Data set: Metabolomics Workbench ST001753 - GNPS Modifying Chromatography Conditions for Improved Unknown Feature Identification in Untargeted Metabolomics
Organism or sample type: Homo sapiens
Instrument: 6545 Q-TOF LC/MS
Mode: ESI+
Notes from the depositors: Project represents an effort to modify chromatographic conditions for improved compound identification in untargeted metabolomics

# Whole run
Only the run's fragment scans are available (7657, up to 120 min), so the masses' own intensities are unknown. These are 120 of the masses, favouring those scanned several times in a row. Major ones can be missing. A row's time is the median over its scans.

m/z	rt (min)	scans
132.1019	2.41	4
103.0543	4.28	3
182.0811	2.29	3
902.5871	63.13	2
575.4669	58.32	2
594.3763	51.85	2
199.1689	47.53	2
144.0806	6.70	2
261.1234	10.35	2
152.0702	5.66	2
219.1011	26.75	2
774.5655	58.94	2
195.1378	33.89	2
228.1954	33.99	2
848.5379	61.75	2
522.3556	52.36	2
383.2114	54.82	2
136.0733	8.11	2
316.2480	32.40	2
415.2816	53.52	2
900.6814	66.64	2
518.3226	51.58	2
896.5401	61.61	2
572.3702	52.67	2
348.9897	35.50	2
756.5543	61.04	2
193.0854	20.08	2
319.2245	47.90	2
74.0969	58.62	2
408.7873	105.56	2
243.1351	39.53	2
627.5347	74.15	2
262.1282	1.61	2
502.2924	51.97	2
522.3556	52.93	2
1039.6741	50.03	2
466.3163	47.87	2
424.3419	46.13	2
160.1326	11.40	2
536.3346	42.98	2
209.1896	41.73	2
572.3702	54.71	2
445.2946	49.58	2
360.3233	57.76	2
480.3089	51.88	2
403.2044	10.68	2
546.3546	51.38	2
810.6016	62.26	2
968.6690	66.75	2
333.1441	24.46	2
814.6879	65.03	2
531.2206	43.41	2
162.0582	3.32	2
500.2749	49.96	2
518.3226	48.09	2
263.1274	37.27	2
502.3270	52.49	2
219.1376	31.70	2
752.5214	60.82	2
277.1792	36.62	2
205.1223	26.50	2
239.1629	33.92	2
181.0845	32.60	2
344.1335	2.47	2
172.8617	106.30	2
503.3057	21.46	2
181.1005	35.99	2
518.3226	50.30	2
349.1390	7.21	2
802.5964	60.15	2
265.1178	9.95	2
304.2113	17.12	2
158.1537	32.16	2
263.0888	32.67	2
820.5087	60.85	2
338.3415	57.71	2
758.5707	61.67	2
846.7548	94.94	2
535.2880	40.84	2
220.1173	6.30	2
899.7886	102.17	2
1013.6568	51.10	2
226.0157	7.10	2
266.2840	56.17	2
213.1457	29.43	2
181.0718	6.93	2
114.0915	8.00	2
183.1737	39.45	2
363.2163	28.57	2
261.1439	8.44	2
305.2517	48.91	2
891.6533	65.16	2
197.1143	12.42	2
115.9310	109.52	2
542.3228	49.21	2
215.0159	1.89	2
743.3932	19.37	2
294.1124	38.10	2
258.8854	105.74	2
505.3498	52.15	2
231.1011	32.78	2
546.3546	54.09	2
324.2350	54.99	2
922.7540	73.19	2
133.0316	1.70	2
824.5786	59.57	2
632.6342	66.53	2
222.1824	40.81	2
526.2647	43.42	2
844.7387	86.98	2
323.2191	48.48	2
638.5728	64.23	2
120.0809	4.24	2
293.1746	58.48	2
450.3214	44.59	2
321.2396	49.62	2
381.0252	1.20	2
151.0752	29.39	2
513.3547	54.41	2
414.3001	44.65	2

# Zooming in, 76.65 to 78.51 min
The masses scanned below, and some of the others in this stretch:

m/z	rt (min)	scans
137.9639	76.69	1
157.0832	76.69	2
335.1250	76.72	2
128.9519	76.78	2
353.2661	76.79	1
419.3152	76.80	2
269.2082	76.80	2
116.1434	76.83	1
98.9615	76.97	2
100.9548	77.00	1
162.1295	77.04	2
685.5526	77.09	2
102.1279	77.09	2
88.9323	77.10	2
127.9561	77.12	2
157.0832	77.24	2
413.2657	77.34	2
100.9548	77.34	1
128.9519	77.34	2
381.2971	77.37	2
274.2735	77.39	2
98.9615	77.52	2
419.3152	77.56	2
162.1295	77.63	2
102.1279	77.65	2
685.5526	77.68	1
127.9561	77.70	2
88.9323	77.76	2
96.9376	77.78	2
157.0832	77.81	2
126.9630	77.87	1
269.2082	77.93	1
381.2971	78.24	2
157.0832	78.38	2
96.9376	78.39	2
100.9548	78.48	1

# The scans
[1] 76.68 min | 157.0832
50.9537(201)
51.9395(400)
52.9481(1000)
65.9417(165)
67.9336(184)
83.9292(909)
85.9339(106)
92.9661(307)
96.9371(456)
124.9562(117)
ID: Likely inorganic or metal-containing ion. (p = 0.80)

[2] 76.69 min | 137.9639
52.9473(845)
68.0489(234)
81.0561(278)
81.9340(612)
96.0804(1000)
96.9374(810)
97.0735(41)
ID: Likely inorganic or metal-containing ion. (p = 0.80)

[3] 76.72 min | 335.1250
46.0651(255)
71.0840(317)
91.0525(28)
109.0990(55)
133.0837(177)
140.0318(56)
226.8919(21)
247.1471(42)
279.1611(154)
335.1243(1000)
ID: Tentative composition C19H20NaO4+.

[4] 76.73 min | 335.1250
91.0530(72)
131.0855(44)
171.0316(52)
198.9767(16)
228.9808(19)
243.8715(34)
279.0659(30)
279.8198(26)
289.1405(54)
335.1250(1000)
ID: Tentative composition C19H20NaO4+.

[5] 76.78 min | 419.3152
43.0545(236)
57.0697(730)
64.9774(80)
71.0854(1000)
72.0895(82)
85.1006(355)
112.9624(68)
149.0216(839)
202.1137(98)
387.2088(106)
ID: Tentatively Diisononyl phthalate, CC(C)CCCCCCOC(=O)c1ccccc1C(=O)OCCCCCCC(C)C or a related isomer (C26H42O4, [M+H]+). This scan alone may not settle the call. (p = 0.66).
Assigned peaks:
- 43.0545 C3H7+
- 57.0697 C4H9+
- 71.0854 C5H11+
- 85.1006 C6H13+

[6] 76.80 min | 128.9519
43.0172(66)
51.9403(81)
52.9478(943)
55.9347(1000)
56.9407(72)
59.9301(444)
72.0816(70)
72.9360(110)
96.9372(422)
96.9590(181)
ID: Likely inorganic or metal-containing ion. (p = 0.80)

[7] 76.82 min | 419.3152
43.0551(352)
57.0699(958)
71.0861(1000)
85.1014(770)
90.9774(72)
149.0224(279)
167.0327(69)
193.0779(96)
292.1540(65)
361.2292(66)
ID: Tentatively Diisononyl phthalate, CC(C)CCCCCCOC(=O)c1ccccc1C(=O)OCCCCCCC(C)C or a related isomer (C26H42O4, [M+H]+). (p = 0.67).
Assigned peaks:
- 43.0551 C3H7+
- 57.0699 C4H9+
- 71.0861 C5H11+
- 85.1014 C6H13+
- 149.0224 C8H5O3+
- 167.0327 C8H7O4+

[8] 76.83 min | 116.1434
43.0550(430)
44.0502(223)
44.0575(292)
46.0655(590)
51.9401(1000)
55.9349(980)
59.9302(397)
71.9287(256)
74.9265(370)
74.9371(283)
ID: C7H18N+; most likely C7H17N as [M+H]+. No structure assigned. Some main peaks are unassigned, so the spectrum may be mixed.

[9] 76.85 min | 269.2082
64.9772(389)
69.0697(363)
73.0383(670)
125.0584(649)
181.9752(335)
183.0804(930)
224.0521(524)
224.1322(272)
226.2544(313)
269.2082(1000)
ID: Small ions: 69.0697 C5H9+. No formula scored well. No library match.

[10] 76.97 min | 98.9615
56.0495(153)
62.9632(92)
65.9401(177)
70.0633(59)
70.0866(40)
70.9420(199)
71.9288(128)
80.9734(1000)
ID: Likely inorganic or metal-containing ion. (p = 0.80)

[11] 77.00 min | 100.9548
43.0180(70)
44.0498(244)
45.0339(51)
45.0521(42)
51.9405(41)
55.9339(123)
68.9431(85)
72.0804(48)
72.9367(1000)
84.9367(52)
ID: Mass differences fit CH3NO to 55.9339. No formula scored well. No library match.

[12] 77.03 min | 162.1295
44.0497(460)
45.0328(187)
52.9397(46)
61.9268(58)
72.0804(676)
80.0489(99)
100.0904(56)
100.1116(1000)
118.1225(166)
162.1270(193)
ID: Small ions: 100.1116 C6H14N+, 72.0804 C4H10N+, 44.0497 C2H6N+. No formula scored well. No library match.

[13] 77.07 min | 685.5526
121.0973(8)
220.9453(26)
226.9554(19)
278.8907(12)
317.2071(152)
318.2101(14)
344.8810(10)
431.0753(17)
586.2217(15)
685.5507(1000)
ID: Probably CE 18:3;O, C45H74O3, as [M+Na]+. This scan alone may not settle the call. (p = 0.74).
Assigned peaks:
- 317.2071 C18H30NaO3+
- 685.5507 precursor

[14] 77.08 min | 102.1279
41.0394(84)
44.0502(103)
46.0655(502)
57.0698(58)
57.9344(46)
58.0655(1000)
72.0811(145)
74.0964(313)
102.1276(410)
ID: Tentatively Triethylamine, CCN(CC)CC or a related isomer (C6H15N, [M+H]+). (p = 0.50).
Assigned peaks:
- 41.0394 C3H5+
- 44.0502 C2H6N+ (C4H10 lost)
- 46.0655 C2H8N+ (C4H8 lost)
- 57.0698 C4H9+ (C2H7N lost)
- 58.0655 C3H8N+ (C3H8 lost)
- 72.0811 C4H10N+ (C2H6 lost)
- 74.0964 C4H12N+ (C2H4 lost)
- 102.1276 precursor
Ranked candidates for C6H15N [M+H]+:
- Triethylamine, CCN(CC)CC: 0.48
- something else: 0.52

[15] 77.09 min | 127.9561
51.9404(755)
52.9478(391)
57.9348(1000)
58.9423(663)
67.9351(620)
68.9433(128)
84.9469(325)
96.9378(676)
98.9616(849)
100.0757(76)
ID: Likely inorganic or metal-containing ion. (p = 0.80)

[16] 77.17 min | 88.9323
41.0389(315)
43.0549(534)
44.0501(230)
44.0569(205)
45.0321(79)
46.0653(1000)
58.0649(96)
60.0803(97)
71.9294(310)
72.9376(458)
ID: Likely iron adduct ion: FeHO2+. (p = 0.97)

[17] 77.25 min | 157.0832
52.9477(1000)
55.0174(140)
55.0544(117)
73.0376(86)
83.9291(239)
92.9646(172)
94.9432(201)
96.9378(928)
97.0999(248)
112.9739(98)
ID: Likely inorganic or metal-containing ion. (p = 0.80)

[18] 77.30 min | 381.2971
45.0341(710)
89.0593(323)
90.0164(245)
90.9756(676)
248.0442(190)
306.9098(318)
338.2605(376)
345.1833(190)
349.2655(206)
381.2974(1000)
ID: Small ions: 89.0593 C4H9O2+, 45.0341 C2H5O+. No formula scored well. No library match.

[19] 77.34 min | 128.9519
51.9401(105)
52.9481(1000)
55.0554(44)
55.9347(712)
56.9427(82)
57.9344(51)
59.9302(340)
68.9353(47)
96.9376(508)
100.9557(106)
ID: Likely inorganic or metal-containing ion. (p = 0.80)

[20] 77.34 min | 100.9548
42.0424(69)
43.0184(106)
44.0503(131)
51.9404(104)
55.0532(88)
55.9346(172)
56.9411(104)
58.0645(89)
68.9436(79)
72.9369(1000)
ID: No formula scored well. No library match.

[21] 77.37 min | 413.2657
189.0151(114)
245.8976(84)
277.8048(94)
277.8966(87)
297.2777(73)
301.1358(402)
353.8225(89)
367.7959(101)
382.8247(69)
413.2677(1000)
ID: Composition C24H38NaO4+; not identified further.

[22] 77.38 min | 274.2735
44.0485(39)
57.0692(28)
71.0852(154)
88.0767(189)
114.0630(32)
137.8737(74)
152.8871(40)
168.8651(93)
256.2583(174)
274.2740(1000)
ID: Composition C16H36NO2+; not identified further.

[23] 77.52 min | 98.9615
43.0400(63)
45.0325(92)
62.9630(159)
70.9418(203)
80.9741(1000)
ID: Likely inorganic or metal-containing ion. (p = 0.65)

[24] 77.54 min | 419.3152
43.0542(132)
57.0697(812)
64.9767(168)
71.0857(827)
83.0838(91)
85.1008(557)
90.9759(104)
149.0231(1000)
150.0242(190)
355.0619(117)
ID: Tentative composition C26H43O4+. The call may need more than this one scan. (p = 0.74).
Assigned peaks:
- 43.0542 C3H7+
- 57.0697 C4H9+
- 71.0857 C5H11+
- 85.1008 C6H13+
- 149.0231 C8H5O3+

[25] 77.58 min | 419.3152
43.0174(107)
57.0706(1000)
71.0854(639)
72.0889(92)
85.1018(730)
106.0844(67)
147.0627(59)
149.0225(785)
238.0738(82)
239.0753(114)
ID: Ranked ion formulas (unconfirmed): C26H43O4+ 0.84. If right, neutral C26H42O4, [M+H]+. Assuming C26H43O4+: fragment formulas: 149.0225 C8H5O3+, 85.1018 C6H13+, 71.0854 C5H11+, 57.0706 C4H9+, 43.0174 C2H3O+. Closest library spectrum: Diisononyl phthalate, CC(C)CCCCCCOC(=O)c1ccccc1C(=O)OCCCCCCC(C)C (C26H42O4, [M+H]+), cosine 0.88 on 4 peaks; too weak to name it.

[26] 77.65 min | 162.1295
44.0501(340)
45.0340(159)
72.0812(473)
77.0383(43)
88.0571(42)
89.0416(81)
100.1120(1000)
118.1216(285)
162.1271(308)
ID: Small ions: 100.1120 C6H14N+, 44.0501 C2H6N+. No formula scored well. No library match.

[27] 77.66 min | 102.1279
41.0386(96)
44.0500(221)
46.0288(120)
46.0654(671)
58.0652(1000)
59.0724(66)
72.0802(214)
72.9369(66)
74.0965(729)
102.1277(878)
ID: Tentatively Triethylamine, CCN(CC)CC or a related isomer (C6H15N, [M+H]+). (p = 0.50).
Assigned peaks:
- 41.0386 C3H5+
- 44.0500 C2H6N+ (C4H10 lost)
- 46.0654 C2H8N+ (C4H8 lost)
- 58.0652 C3H8N+ (C3H8 lost)
- 72.0802 C4H10N+ (C2H6 lost)
- 74.0965 C4H12N+ (C2H4 lost)
- 102.1277 precursor
Ranked candidates for C6H15N [M+H]+:
- Triethylamine, CCN(CC)CC: 0.47
- something else: 0.53

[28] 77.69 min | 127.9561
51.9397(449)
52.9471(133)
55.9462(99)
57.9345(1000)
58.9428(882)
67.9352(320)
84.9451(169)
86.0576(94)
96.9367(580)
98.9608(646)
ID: Likely inorganic or metal-containing ion. (p = 0.80)

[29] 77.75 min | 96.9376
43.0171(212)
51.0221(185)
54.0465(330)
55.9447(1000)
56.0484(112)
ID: Likely inorganic or metal-containing ion. (p = 0.80)

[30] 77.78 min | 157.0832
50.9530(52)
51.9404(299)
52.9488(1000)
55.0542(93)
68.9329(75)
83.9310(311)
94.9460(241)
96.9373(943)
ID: Likely inorganic or metal-containing ion. (p = 0.80)

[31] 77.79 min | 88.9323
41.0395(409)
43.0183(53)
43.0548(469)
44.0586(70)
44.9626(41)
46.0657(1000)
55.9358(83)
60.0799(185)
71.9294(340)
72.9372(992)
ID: Likely iron adduct ion: FeHO2+. (p = 0.97)

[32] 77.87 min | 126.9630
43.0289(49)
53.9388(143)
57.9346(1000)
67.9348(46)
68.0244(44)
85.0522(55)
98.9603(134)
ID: Likely inorganic or metal-containing ion. (p = 0.80)

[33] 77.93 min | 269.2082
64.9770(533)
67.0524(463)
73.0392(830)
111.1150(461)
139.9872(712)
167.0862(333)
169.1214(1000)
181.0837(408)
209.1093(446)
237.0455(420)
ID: No formula scored well. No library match.

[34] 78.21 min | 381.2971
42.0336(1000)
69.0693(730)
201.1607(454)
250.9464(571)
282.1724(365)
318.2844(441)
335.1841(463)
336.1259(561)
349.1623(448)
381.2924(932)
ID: Small ions: 69.0693 C5H9+, 42.0336 C2H4N+. No formula scored well. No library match.

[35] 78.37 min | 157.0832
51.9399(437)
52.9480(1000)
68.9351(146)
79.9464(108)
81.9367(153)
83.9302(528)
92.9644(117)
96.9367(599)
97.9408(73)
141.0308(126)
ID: Likely inorganic or metal-containing ion. (p = 0.80)

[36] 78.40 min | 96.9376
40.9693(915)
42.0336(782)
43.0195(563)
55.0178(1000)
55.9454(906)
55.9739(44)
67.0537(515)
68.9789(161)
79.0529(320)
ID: No formula scored well. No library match.

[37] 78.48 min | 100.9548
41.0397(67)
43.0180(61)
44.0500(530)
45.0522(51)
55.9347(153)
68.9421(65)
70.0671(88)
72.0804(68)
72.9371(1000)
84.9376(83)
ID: No formula scored well. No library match.

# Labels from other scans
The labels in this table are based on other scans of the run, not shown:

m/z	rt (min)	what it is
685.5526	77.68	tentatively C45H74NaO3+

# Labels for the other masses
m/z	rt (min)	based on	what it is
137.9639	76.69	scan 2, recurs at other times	probably an inorganic or metal-containing ion (perhaps background, or a peak's tail)
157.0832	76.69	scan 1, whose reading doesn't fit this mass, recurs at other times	unassigned (perhaps background, or a peak's tail)
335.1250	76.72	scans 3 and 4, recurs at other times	tentatively C19H20NaO4+ (perhaps background, or a peak's tail)
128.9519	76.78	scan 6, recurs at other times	probably an inorganic or metal-containing ion (perhaps background, or a peak's tail)
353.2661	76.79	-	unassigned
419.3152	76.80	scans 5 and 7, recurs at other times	tentatively Diisononyl phthalate or an isomer, C26H42O4 [M+H]+, usually a lab contaminant (perhaps background, or a peak's tail)
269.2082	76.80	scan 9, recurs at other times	unassigned (perhaps background, or a peak's tail)
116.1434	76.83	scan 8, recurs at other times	probably C7H17N [M+H]+ (the spectrum may be mixed) (perhaps background, or a peak's tail)
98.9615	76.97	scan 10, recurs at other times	probably an inorganic or metal-containing ion (perhaps background, or a peak's tail)
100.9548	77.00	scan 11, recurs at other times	unassigned (perhaps background, or a peak's tail)
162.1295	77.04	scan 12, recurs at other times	unassigned (perhaps background, or a peak's tail)
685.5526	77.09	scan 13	likely CE 18:3;O, C45H74O3 [M+Na]+
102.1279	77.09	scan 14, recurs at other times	tentatively Triethylamine or an isomer, C6H15N [M+H]+, usually a lab contaminant (perhaps background, or a peak's tail)
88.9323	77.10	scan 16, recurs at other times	probably an iron adduct ion (perhaps background, or a peak's tail)
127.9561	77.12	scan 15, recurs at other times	probably an inorganic or metal-containing ion (perhaps background, or a peak's tail)
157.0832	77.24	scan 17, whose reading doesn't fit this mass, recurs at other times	unassigned (perhaps background, or a peak's tail)
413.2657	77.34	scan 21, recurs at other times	probably C24H38NaO4+ (perhaps background, or a peak's tail)
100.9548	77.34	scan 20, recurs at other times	unassigned (perhaps background, or a peak's tail)
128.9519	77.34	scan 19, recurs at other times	probably an inorganic or metal-containing ion (perhaps background, or a peak's tail)
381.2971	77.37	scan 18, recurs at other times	unassigned (perhaps background, or a peak's tail)
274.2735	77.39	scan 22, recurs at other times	probably C16H36NO2+ (perhaps background, or a peak's tail)
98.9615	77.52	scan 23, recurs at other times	probably an inorganic or metal-containing ion (perhaps background, or a peak's tail)
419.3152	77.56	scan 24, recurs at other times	tentatively C26H43O4+ (perhaps background, or a peak's tail)
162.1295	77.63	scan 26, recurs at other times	unassigned (perhaps background, or a peak's tail)
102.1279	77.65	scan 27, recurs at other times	tentatively Triethylamine or an isomer, C6H15N [M+H]+, usually a lab contaminant (perhaps background, or a peak's tail)
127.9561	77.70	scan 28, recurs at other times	probably an inorganic or metal-containing ion (perhaps background, or a peak's tail)
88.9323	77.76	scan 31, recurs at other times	probably an iron adduct ion (perhaps background, or a peak's tail)
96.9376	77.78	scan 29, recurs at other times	probably an inorganic or metal-containing ion (perhaps background, or a peak's tail)
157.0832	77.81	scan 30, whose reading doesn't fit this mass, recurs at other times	unassigned (perhaps background, or a peak's tail)
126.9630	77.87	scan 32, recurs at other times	probably an inorganic or metal-containing ion (perhaps background, or a peak's tail)
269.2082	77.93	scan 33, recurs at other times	unassigned (perhaps background, or a peak's tail)
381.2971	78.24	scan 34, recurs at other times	unassigned (perhaps background, or a peak's tail)
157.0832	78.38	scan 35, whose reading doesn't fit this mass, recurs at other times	unassigned (perhaps background, or a peak's tail)
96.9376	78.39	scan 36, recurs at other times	unassigned (perhaps background, or a peak's tail)
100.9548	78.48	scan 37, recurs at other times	unassigned (perhaps background, or a peak's tail)